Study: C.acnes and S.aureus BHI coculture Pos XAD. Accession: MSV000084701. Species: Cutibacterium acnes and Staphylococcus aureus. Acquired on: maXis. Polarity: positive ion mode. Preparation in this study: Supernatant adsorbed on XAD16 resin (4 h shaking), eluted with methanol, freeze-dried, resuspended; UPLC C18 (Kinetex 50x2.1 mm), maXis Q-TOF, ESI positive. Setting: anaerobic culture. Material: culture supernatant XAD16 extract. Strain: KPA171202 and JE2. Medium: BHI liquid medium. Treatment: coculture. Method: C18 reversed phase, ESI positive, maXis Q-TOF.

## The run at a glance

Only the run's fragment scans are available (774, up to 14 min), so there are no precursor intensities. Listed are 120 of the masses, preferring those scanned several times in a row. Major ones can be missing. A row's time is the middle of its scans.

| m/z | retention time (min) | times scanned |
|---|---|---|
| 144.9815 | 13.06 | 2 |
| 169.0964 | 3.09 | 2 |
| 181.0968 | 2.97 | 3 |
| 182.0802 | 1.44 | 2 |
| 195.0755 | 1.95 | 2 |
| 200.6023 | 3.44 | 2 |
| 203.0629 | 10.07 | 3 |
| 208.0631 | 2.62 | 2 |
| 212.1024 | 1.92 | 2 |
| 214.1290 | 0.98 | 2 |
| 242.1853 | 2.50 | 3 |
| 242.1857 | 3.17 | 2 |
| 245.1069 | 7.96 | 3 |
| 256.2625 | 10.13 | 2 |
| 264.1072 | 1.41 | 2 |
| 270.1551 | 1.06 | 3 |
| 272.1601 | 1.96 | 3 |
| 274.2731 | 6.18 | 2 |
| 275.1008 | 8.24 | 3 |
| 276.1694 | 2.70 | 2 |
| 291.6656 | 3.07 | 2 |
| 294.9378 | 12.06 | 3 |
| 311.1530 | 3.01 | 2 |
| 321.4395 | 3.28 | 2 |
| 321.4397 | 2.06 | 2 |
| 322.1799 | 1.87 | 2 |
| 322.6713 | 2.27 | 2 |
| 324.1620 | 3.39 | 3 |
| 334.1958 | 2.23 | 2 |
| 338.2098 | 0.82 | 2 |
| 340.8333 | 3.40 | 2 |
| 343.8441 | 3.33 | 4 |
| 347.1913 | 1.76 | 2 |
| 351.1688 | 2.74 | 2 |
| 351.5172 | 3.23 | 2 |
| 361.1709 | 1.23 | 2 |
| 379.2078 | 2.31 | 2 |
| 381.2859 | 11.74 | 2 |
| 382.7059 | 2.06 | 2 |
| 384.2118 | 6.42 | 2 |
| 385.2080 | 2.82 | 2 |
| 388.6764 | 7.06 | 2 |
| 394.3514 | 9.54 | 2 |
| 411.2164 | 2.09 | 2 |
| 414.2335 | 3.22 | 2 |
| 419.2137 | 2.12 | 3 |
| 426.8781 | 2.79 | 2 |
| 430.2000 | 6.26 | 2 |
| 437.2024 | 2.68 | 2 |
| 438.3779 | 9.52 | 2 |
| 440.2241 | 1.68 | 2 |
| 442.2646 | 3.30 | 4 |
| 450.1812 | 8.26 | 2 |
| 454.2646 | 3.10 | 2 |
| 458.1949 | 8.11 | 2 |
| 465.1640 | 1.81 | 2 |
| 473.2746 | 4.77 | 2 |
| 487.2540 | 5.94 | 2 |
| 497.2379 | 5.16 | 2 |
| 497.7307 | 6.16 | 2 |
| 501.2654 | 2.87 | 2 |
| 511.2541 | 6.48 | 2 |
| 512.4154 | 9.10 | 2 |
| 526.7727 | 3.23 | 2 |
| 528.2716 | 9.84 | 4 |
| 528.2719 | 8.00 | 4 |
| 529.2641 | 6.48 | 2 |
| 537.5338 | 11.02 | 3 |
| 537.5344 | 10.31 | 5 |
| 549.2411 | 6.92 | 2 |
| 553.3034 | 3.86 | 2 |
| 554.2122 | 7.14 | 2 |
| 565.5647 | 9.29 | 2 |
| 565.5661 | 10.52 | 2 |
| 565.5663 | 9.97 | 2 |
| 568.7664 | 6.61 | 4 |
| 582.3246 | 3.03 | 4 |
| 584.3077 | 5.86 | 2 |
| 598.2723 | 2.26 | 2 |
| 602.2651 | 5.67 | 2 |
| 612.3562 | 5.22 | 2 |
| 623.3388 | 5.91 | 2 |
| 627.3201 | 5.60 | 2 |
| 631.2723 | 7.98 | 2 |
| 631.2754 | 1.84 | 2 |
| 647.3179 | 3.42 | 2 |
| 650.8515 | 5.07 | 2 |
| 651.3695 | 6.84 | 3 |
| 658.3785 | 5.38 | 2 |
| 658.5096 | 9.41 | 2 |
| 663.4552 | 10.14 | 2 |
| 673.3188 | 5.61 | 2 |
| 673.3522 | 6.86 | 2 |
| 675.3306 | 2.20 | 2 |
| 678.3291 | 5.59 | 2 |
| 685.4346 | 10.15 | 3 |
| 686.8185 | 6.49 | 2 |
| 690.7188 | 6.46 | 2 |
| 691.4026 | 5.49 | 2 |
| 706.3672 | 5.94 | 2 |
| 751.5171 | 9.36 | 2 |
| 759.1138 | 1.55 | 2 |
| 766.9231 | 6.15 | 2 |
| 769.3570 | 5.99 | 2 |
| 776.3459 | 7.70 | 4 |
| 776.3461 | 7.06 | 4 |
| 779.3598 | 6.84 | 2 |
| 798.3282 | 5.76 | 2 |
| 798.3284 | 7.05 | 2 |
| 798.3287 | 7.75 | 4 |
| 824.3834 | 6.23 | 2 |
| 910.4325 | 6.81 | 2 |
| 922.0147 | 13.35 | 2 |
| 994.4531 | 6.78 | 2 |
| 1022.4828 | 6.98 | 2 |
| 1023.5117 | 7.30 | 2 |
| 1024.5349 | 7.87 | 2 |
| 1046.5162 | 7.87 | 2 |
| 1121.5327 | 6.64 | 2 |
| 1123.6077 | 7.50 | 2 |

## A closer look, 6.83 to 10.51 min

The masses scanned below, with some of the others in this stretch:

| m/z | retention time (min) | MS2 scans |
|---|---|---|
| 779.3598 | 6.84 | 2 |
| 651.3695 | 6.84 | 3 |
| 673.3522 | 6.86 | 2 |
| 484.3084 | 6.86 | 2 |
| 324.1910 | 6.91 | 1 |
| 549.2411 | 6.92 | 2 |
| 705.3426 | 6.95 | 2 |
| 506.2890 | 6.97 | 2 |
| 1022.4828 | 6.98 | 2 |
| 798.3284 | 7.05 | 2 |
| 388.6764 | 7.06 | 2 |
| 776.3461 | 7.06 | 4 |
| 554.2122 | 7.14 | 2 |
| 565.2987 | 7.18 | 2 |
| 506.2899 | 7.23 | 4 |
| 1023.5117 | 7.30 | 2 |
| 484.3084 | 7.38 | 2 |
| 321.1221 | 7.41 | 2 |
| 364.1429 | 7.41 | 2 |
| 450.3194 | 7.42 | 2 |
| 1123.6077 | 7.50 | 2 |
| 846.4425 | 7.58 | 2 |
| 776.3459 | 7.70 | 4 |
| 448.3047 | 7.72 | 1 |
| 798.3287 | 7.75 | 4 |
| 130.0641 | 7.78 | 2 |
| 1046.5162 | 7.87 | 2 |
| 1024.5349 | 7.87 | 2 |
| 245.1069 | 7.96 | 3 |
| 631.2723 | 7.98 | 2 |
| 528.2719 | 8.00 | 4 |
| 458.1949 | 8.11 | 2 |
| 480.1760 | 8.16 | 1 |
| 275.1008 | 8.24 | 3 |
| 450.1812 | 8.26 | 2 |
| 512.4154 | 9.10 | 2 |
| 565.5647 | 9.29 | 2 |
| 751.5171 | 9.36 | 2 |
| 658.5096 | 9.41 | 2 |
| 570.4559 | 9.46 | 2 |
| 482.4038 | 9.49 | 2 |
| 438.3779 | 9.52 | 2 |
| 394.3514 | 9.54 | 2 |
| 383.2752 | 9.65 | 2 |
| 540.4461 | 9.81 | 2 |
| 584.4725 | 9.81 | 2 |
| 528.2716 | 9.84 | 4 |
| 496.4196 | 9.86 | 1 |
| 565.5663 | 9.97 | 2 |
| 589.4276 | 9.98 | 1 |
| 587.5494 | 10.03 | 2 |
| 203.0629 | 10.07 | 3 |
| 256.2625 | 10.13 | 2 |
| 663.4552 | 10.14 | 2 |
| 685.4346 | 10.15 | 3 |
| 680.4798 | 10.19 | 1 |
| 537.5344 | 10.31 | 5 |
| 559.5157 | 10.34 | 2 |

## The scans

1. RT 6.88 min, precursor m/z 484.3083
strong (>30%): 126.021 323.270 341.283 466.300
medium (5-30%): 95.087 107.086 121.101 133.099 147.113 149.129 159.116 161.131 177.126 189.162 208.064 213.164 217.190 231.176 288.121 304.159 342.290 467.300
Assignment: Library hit: Taurolithocholic acid; C26H45NO5S; [M+H]+; CC(CCC(=O)NCCS(=O)(=O)O)C1CCC2C3CCC4CC(O)CCC4(C)C3CCC12C. Ambiguous: CC(CCC(=O)NCCS(=O)(=O)O)C1CCC2C3CCC4CCCCC4(C)C3CC(O)C12C fits too.
Peak formulas, by exact mass: 466.300 C26H44NO4S+ (H2O lost); 342.290 C24H38O+•; 341.283 C24H37O+; 231.176 C13H27OS+; 208.064 C7H14NO4S+; 189.162 C14H21+; 177.126 C12H17O+; 161.131 C12H17+; 159.116 C12H15+; 126.021 C2H8NO3S+; 121.101 C9H13+

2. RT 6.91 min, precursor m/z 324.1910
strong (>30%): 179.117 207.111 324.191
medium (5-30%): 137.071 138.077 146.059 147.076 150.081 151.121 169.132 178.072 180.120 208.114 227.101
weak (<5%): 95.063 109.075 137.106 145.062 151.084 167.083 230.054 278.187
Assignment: C16H26N3O4+; most likely C16H25N3O4 as [M+H]+. No structure assigned. Likely class: Carboxylic acids and derivatives.
Peak formulas, by exact mass: 324.191 C16H26N3O4+ precursor; 278.187 C15H24N3O2+ (CH2O2 lost); 227.101 C10H15N2O4+ (C6H11N lost); 207.111 C11H15N2O2+; 179.117 C10H15N2O+; 147.076 C5H11N2O3+; 146.059 C9H8NO+; 137.071 C7H9N2O+

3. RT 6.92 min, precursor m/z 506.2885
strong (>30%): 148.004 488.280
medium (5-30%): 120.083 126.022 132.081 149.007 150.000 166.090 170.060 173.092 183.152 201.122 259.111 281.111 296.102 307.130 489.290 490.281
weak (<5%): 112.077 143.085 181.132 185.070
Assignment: [M+Na]+ of C26H45NO5S: Taurolithocholic acid, CC(CCC(=O)NCCS(=O)(=O)O)C1CCC2C3CCC4CC(O)CCC4(C)C3CCC12C, or an isomer much like it.
Peak formulas, by exact mass: 488.280 C26H43NNaO4S+ (H2O lost); 166.090 C6H16NO2S+; 150.000 C7H4NOS+; 148.004 C2H7NNaO3S+; 143.085 C11H11+; 132.081 C9H10N+; 126.022 C2H8NO3S+; 120.083 C5H14NS+
Possible structures for C26H45NO5S [M+Na]+ (probability): Taurolithocholic acid, CC(CCC(=O)NCCS(=O)(=O)O)C1CCC2C3CCC4CC(O)CCC4(C)C3CCC12C, p=27%; CC(CCC(=O)NCCS(=O)(=O)O)C1CCC2C3C(O)CC4CCCCC4(C)C3CCC12C, p=13%; CC(CCC(=O)NCCS(=O)(=O)O)C1CCC2C3CCC4CC(O)CCC4(C)C3CC(C)C12, p=4%; none of these, p=56%

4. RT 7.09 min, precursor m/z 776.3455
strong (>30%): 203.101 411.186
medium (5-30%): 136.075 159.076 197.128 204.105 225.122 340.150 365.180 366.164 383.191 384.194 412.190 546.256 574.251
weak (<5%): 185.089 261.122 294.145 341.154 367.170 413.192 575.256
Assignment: C35H50N7O13+; most likely C35H49N7O13 as [M+H]+. No structure assigned. Likely class: Polypeptides.
Peak formulas, by exact mass: 225.122 C11H17N2O3+; 203.101 C8H15N2O4+; 197.128 C10H17N2O2+; 159.076 C6H11N2O3+; 136.075 C8H10NO+
Possible structures for C35H49N7O13 [M+H]+ (probability): CC(C)CC(NC(=O)C1CCC(=O)N1)C(=O)NC(CC(=O)O)C(=O)NC(C)C(=O)NC(Cc1ccc(O)cc1)C(=O)N1CCCC1C(=O)NC(CO)C(=O)O (in silico), p=10%; none of these, p=90%

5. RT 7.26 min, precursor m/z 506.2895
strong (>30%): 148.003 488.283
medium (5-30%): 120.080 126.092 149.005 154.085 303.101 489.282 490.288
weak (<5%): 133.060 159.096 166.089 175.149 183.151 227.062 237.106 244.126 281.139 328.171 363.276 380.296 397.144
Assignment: C26H45NNaO5S+; most likely C26H45NO5S as [M+Na]+. No structure assigned. Likely class: Steroids and steroid derivatives.
Peak formulas, by exact mass: 303.101 C15H20NaO3S+; 154.085 C8H12NO2+; 148.003 C2H7NNaO3S+; 120.080 C8H10N+
Possible structures for C26H45NO5S [M+Na]+ (probability): CC(CCC(=O)NCCS(=O)(=O)O)C1CCC2C3C(O)CC4CCCCC4(C)C3CCC12C, p=8%; CC(CCC(=O)NCCS(=O)(=O)O)C1CCC2C3CCC4CC(O)CCC4(C)C3CC(C)C12, p=4%; none of these, p=88%

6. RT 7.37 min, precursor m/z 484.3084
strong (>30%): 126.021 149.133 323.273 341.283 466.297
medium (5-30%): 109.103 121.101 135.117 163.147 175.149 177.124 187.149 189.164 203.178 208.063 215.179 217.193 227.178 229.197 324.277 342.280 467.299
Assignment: Taurolithocholic acid, C26H45NO5S, [M+H]+, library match (level 2). SMILES C12CCC3CC(O)CCC3(C)C1CCC1(C)C(C(C)CCC(=O)NCCS(=O)(=O)O)CCC21 The spectrum does not separate it from CC(CCC(=O)NCCS(=O)(=O)O)C1CCC2C3CCC4CCCCC4(C)C3CC(O)C12C. Belongs to Lipids and lipid-like molecules / Steroids and steroid derivatives.
Peak formulas, by exact mass: 466.297 C26H44NO4S+ (H2O lost); 342.280 C20H40NOS+; 341.283 C24H37O+; 323.273 C24H35+; 229.197 C14H29S+; 227.178 C17H23+; 215.179 C16H23+; 208.063 C7H14NO4S+; 203.178 C15H23+; 189.164 C14H21+; 187.149 C14H19+; 163.147 C12H19+; 135.117 C10H15+; 126.021 C2H8NO3S+; 121.101 C9H13+

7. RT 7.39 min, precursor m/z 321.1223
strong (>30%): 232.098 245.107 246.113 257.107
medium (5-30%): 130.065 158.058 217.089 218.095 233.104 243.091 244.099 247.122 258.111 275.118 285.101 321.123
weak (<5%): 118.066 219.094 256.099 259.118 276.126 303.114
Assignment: C19H17N2O3+; most likely C19H16N2O3 as [M+H]+. No structure assigned. Likely class: Indoles and derivatives.
Peak formulas, by exact mass: 321.123 C19H17N2O3+ precursor; 285.101 C19H13N2O+ (2 H2O lost); 275.118 C18H15N2O+ (CH2O2 lost); 257.107 C18H13N2+ (CH2O2 + H2O lost); 247.122 C17H15N2+ (C2H2O3 lost); 245.107 C17H13N2+ (C2H4O3 lost); 243.091 C17H11N2+ (C2H6O3 lost); 232.098 C16H12N2+•; 218.095 C16H12N+; 130.065 C9H8N+
Possible structures for C19H16N2O3 [M+H]+ (probability): O=C(O)C(O)Cc1c(-c2c[nH]c3ccccc23)[nH]c2ccccc12 (in silico), p=15%; O=C(O)C(O)C(c1c[nH]c2ccccc12)c1c[nH]c2ccccc12 (in silico), p=5%; none of these, p=80%

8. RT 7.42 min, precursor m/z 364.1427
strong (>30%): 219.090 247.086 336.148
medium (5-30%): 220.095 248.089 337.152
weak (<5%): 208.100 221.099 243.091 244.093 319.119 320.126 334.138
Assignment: C24H18N3O+; most likely C24H17N3O as [M+H]+. No structure assigned. Likely class: Indoles and derivatives.
Peak formulas, by exact mass: 336.148 C23H18N3+ (CO lost); 247.086 C16H11N2O+; 219.090 C15H11N2+

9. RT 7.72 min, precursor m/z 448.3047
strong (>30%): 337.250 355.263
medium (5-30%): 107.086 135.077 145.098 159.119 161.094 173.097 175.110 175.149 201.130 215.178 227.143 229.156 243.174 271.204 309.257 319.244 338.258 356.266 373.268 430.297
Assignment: Composition C26H42NO5+; not identified further. Likely class: Steroids and steroid derivatives.
Peak formulas, by exact mass: 355.263 C24H35O2+ (C2H7NO3 lost); 338.258 C24H34O+•; 337.250 C24H33O+; 309.257 C23H33+; 271.204 C19H27O+; 243.174 C17H23O+; 227.143 C16H19O+; 215.178 C16H23+; 175.110 C12H15O+; 107.086 C8H11+

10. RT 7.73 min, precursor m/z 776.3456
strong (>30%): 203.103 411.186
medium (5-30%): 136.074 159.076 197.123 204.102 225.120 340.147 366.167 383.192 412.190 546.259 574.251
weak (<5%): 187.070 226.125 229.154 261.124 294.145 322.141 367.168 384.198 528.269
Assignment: C35H50N7O13+; most likely C35H49N7O13 as [M+H]+. No structure assigned. Likely class: Polypeptides.
Peak formulas, by exact mass: 229.154 C11H21N2O3+; 204.102 C12H14NO2+; 197.123 C5H17N4O4+; 159.076 C6H11N2O3+; 136.074 C6H8N4+•
Possible structures for C35H49N7O13 [M+H]+ (probability): CC(C)CC(NC(=O)C1CCC(=O)N1)C(=O)NC(CC(=O)O)C(=O)NC(C)C(=O)NC(Cc1ccc(O)cc1)C(=O)N1CCCC1C(=O)NC(CO)C(=O)O (in silico), p=10%; none of these, p=90%

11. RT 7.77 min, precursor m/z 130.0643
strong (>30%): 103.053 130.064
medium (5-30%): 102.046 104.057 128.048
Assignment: Composition C9H8N+; not identified further.
Peak formulas, by exact mass: 130.064 C9H8N+ precursor; 103.053 C8H7+ (HCN lost); 102.046 C8H6+•

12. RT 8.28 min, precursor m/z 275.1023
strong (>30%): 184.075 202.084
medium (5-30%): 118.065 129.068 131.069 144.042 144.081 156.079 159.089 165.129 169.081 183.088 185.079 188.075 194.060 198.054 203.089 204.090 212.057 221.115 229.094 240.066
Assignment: Level 4: C14H14N2O4 | [M+H]+.
Peak formulas, by exact mass: 240.066 C14H10NO3+ (H2O + NH3 lost); 202.084 C12H12NO2+ (C2H3NO2 lost); 198.054 C12H8NO2+ (C2H7NO2 lost); 194.060 C13H8NO+; 184.075 C12H10NO+ (C2H5NO3 lost); 144.081 C10H10N+; 131.069 C6H11O3+; 129.068 C10H9+; 118.065 C8H8N+

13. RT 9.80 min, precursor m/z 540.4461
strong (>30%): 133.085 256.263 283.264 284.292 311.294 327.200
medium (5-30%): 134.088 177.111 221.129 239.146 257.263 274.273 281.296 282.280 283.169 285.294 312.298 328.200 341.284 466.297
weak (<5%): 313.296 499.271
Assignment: Tentative composition C28H62NO8+. A better scan would help confirm this.
Peak formulas, by exact mass: 327.200 C14H31O8+; 284.292 C18H38NO+; 274.273 C16H36NO2+; 256.263 C16H34NO+

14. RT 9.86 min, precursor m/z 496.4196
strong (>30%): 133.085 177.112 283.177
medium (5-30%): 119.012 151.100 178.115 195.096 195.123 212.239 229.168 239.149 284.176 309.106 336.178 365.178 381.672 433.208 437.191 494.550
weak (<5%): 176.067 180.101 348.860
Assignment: Tentative composition C26H58NO7+. A better scan would help confirm this.
Peak formulas, by exact mass: 239.149 C10H23O6+; 195.123 C8H19O5+; 180.101 C10H14NO2+
Possible structures for C26H54O7 [M+NH4]+ (probability): 3,6,9,12,15,18-Hexaoxadotriacontan-1-ol, CCCCCCCCCCCCCCOCCOCCOCCOCCOCCOCCO, p=28%; none of these, p=72%

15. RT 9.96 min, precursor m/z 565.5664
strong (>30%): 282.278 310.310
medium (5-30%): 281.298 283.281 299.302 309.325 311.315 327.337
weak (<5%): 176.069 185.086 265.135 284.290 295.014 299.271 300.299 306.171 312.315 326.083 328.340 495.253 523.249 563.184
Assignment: Likely N-[2-(hexadecanoylamino)ethyl]octadecanamide, CCCCCCCCCCCCCCCCCC(=O)NCCNC(=O)CCCCCCCCCCCCCCC or a close isomer (C36H72N2O2, [M+H]+).
Peak formulas, by exact mass: 327.337 C20H43N2O+; 310.310 C20H40NO+; 309.325 C20H41N2+; 282.278 C18H36NO+

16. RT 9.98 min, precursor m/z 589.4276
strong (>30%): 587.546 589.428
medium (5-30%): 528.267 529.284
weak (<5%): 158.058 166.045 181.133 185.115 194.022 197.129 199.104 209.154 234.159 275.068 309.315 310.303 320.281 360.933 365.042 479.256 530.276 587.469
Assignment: Tentative composition C30H62NaO9+. This ion alone may not settle the call.

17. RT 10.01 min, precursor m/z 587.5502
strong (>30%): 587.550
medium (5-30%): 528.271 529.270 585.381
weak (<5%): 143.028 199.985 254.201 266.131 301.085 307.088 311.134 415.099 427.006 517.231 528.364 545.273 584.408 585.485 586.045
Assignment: Composition C36H72N2NaO2+; not identified further. This ion alone may not settle the call.

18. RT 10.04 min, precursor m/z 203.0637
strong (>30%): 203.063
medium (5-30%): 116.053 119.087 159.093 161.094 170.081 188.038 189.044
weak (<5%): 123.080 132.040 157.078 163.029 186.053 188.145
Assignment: Tentative composition C11H11N2S+.

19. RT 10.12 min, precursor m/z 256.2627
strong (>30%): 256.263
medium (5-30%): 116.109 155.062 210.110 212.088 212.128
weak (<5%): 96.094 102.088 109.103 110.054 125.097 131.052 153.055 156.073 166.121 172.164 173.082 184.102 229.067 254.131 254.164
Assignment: Tentative composition C16H34NO+. A better scan would help confirm this.

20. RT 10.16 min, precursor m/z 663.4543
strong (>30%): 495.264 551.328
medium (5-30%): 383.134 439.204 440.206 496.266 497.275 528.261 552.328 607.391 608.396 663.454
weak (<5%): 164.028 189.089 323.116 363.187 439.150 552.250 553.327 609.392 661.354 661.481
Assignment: C42H63O4P, seen as [M+H]+. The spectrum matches Tris(2,4-di-tert-butylphenyl)phosphate, CC(C)(C)c1ccc(OP(=O)(Oc2ccc(C(C)(C)C)cc2C(C)(C)C)Oc2ccc(C(C)(C)C)cc2C(C)(C)C)c(C(C)(C)C)c1 (MSI level 2). Compound class: Organic phosphoric acids and derivatives.
Peak formulas, by exact mass: 663.454 C42H64O4P+ precursor; 607.391 C38H56O4P+ (C4H8 lost); 551.328 C34H48O4P+; 495.264 C30H40O4P+; 439.204 C26H32O4P+

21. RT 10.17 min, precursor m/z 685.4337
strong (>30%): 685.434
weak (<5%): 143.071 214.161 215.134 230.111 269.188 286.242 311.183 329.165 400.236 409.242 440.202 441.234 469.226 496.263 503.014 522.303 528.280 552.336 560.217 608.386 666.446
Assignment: Appears at about the same time as scan 20, and together they fit one molecule, C42H63O4P, as [M+H]+ there and [M+Na]+ here. The ion is then C42H63NaO4P+.

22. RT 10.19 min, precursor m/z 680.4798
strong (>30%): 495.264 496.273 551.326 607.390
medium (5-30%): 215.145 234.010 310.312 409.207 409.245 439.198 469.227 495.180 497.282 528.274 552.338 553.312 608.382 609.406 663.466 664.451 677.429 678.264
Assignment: Comes out with scan 20, and together they fit one molecule, C42H63O4P, as [M+H]+ there and [M+NH4]+ here. That would make the ion C42H67NO4P+.
Peak formulas, by exact mass: 664.451 C41H63NO4P+ (CH4 lost); 609.406 C38H58O4P+ (C4H9N lost); 608.382 C37H55NO4P+ (C5H12 lost); 607.390 C38H56O4P+ (C4H11N lost); 551.326 C34H48O4P+; 497.282 C30H42O4P+; 496.273 C30H41O4P+•; 495.264 C30H40O4P+

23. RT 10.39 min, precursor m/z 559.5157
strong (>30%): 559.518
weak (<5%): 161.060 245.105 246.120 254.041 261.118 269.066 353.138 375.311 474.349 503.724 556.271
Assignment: Composition C34H68N2NaO2+; not identified further. This ion alone may not settle the call.

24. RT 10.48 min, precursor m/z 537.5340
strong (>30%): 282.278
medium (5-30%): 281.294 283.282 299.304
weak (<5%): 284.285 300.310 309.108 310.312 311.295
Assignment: Tentatively N-[2-(hexadecanoylamino)ethyl]hexadecanamide, CCCCCCCCCCCCCCCC(=O)NCCNC(=O)CCCCCCCCCCCCCCC or a related isomer (C34H68N2O2, [M+H]+). Likely class: Fatty Acyls.
Peak formulas, by exact mass: 299.304 C18H39N2O+; 282.278 C18H36NO+; 281.294 C18H37N2+

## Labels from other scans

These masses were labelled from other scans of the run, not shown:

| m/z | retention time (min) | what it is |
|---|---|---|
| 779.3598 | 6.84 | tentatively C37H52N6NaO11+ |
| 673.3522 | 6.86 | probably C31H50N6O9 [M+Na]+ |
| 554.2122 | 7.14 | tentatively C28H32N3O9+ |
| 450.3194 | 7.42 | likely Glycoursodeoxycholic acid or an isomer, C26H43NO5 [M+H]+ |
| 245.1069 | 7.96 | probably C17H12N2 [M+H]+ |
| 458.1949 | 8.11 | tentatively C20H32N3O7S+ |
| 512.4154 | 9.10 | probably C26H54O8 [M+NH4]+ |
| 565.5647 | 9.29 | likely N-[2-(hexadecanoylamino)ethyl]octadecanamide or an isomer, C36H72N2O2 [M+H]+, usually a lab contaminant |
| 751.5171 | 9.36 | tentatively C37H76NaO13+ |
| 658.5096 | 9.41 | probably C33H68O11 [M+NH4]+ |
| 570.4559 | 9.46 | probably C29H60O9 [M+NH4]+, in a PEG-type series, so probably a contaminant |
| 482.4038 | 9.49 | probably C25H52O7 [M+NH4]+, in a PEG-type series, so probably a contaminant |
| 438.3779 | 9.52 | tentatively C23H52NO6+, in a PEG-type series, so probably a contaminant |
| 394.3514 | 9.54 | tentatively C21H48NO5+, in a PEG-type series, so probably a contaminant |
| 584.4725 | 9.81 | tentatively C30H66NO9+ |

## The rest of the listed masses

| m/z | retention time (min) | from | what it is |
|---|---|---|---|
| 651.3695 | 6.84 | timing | probably [M+H]+ of the molecule that gives 673.3522 (C31H50N6O9) |
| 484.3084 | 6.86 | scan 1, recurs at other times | putatively Taurolithocholic acid or an isomer, C26H45NO5S [M+H]+ (perhaps background, or a peak's tail) |
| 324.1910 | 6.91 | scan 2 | probably C16H25N3O4 [M+H]+ |
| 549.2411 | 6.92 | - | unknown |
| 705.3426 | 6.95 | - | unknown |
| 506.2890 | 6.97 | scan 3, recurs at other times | Taurolithocholic acid or an isomer, C26H45NO5S [M+Na]+ (perhaps background, or a peak's tail) |
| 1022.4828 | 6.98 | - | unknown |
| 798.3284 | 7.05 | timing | probably [M+Na]+ of the molecule that gives 776.3461 (C35H49N7O13) |
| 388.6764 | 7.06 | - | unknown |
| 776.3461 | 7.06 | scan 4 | probably C35H49N7O13 [M+H]+ |
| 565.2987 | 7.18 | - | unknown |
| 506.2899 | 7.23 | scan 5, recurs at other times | probably C26H45NO5S [M+Na]+ (perhaps background, or a peak's tail) |
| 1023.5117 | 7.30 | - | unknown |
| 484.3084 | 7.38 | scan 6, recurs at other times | putatively Taurolithocholic acid or an isomer, C26H45NO5S [M+H]+ (perhaps background, or a peak's tail) |
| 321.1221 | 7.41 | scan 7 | probably C19H16N2O3 [M+H]+ |
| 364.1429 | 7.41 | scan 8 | probably C24H17N3O [M+H]+ |
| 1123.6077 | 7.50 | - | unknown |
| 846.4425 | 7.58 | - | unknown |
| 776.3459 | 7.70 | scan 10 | probably C35H49N7O13 [M+H]+ |
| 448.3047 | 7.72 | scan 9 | C26H42NO5+ |
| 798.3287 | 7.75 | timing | probably [M+Na]+ of the molecule that gives 776.3459 (C35H49N7O13) |
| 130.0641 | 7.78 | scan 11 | C9H8N+ |
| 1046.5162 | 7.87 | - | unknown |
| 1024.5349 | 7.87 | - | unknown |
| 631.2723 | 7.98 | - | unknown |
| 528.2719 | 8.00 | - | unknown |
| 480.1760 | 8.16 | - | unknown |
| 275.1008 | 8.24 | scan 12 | probably C14H14N2O4 [M+H]+ |
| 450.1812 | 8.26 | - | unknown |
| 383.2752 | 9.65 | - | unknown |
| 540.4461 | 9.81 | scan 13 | tentatively C28H62NO8+ |
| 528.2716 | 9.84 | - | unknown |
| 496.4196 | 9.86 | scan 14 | tentatively C26H58NO7+ |
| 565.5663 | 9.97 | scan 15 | likely N-[2-(hexadecanoylamino)ethyl]octadecanamide or an isomer, C36H72N2O2 [M+H]+, usually a lab contaminant |
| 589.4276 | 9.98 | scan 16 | tentatively C30H62NaO9+ |
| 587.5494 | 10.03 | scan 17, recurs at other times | probably C36H72N2NaO2+ (perhaps background, or a peak's tail) |
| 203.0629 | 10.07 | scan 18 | tentatively C11H11N2S+ |
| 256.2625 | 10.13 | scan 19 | tentatively C16H34NO+ |
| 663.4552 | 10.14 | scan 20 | putatively Tris(2,4-di-tert-butylphenyl)phosphate, C42H63O4P [M+H]+, usually a lab contaminant |
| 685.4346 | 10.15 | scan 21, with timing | probably [M+Na]+ of the molecule that gives 663.4552 (putatively Tris(2,4-di-tert-butylphenyl)phosphate), usually a lab contaminant |
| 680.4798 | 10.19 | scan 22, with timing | probably [M+NH4]+ of the molecule that gives 663.4552 (putatively Tris(2,4-di-tert-butylphenyl)phosphate), usually a lab contaminant |
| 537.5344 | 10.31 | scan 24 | tentatively N-[2-(hexadecanoylamino)ethyl]hexadecanamide or an isomer, C34H68N2O2 [M+H]+, usually a lab contaminant |
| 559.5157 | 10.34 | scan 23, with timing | probably [M+Na]+ of the molecule that gives 537.5344 (tentatively N-[2-(hexadecanoylamino)ethyl]hexadecanamide or an isomer), usually a lab contaminant |

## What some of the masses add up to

- At 6.86 min, 2 masses probably come from one molecule, C31H50N6O9: 673.3522 [M+Na]+ and 651.3695 [M+H]+.
- At 7.06 min, 2 masses probably come from one molecule, C35H49N7O13: 776.3461 [M+H]+ and 798.3284 [M+Na]+.
- At 7.70 min, 2 masses probably come from one molecule, C35H49N7O13: 776.3459 [M+H]+ and 798.3287 [M+Na]+.
- At 10.14 min, 3 masses probably come from one molecule, putatively Tris(2,4-di-tert-butylphenyl)phosphate (C42H63O4P), usually a lab contaminant: 663.4552 [M+H]+, 685.4346 [M+Na]+ and 680.4798 [M+NH4]+.
- At 10.31 min, 2 masses probably come from one molecule, tentatively N-[2-(hexadecanoylamino)ethyl]hexadecanamide or an isomer (C34H68N2O2), usually a lab contaminant: 537.5344 [M+H]+ and 559.5157 [M+Na]+.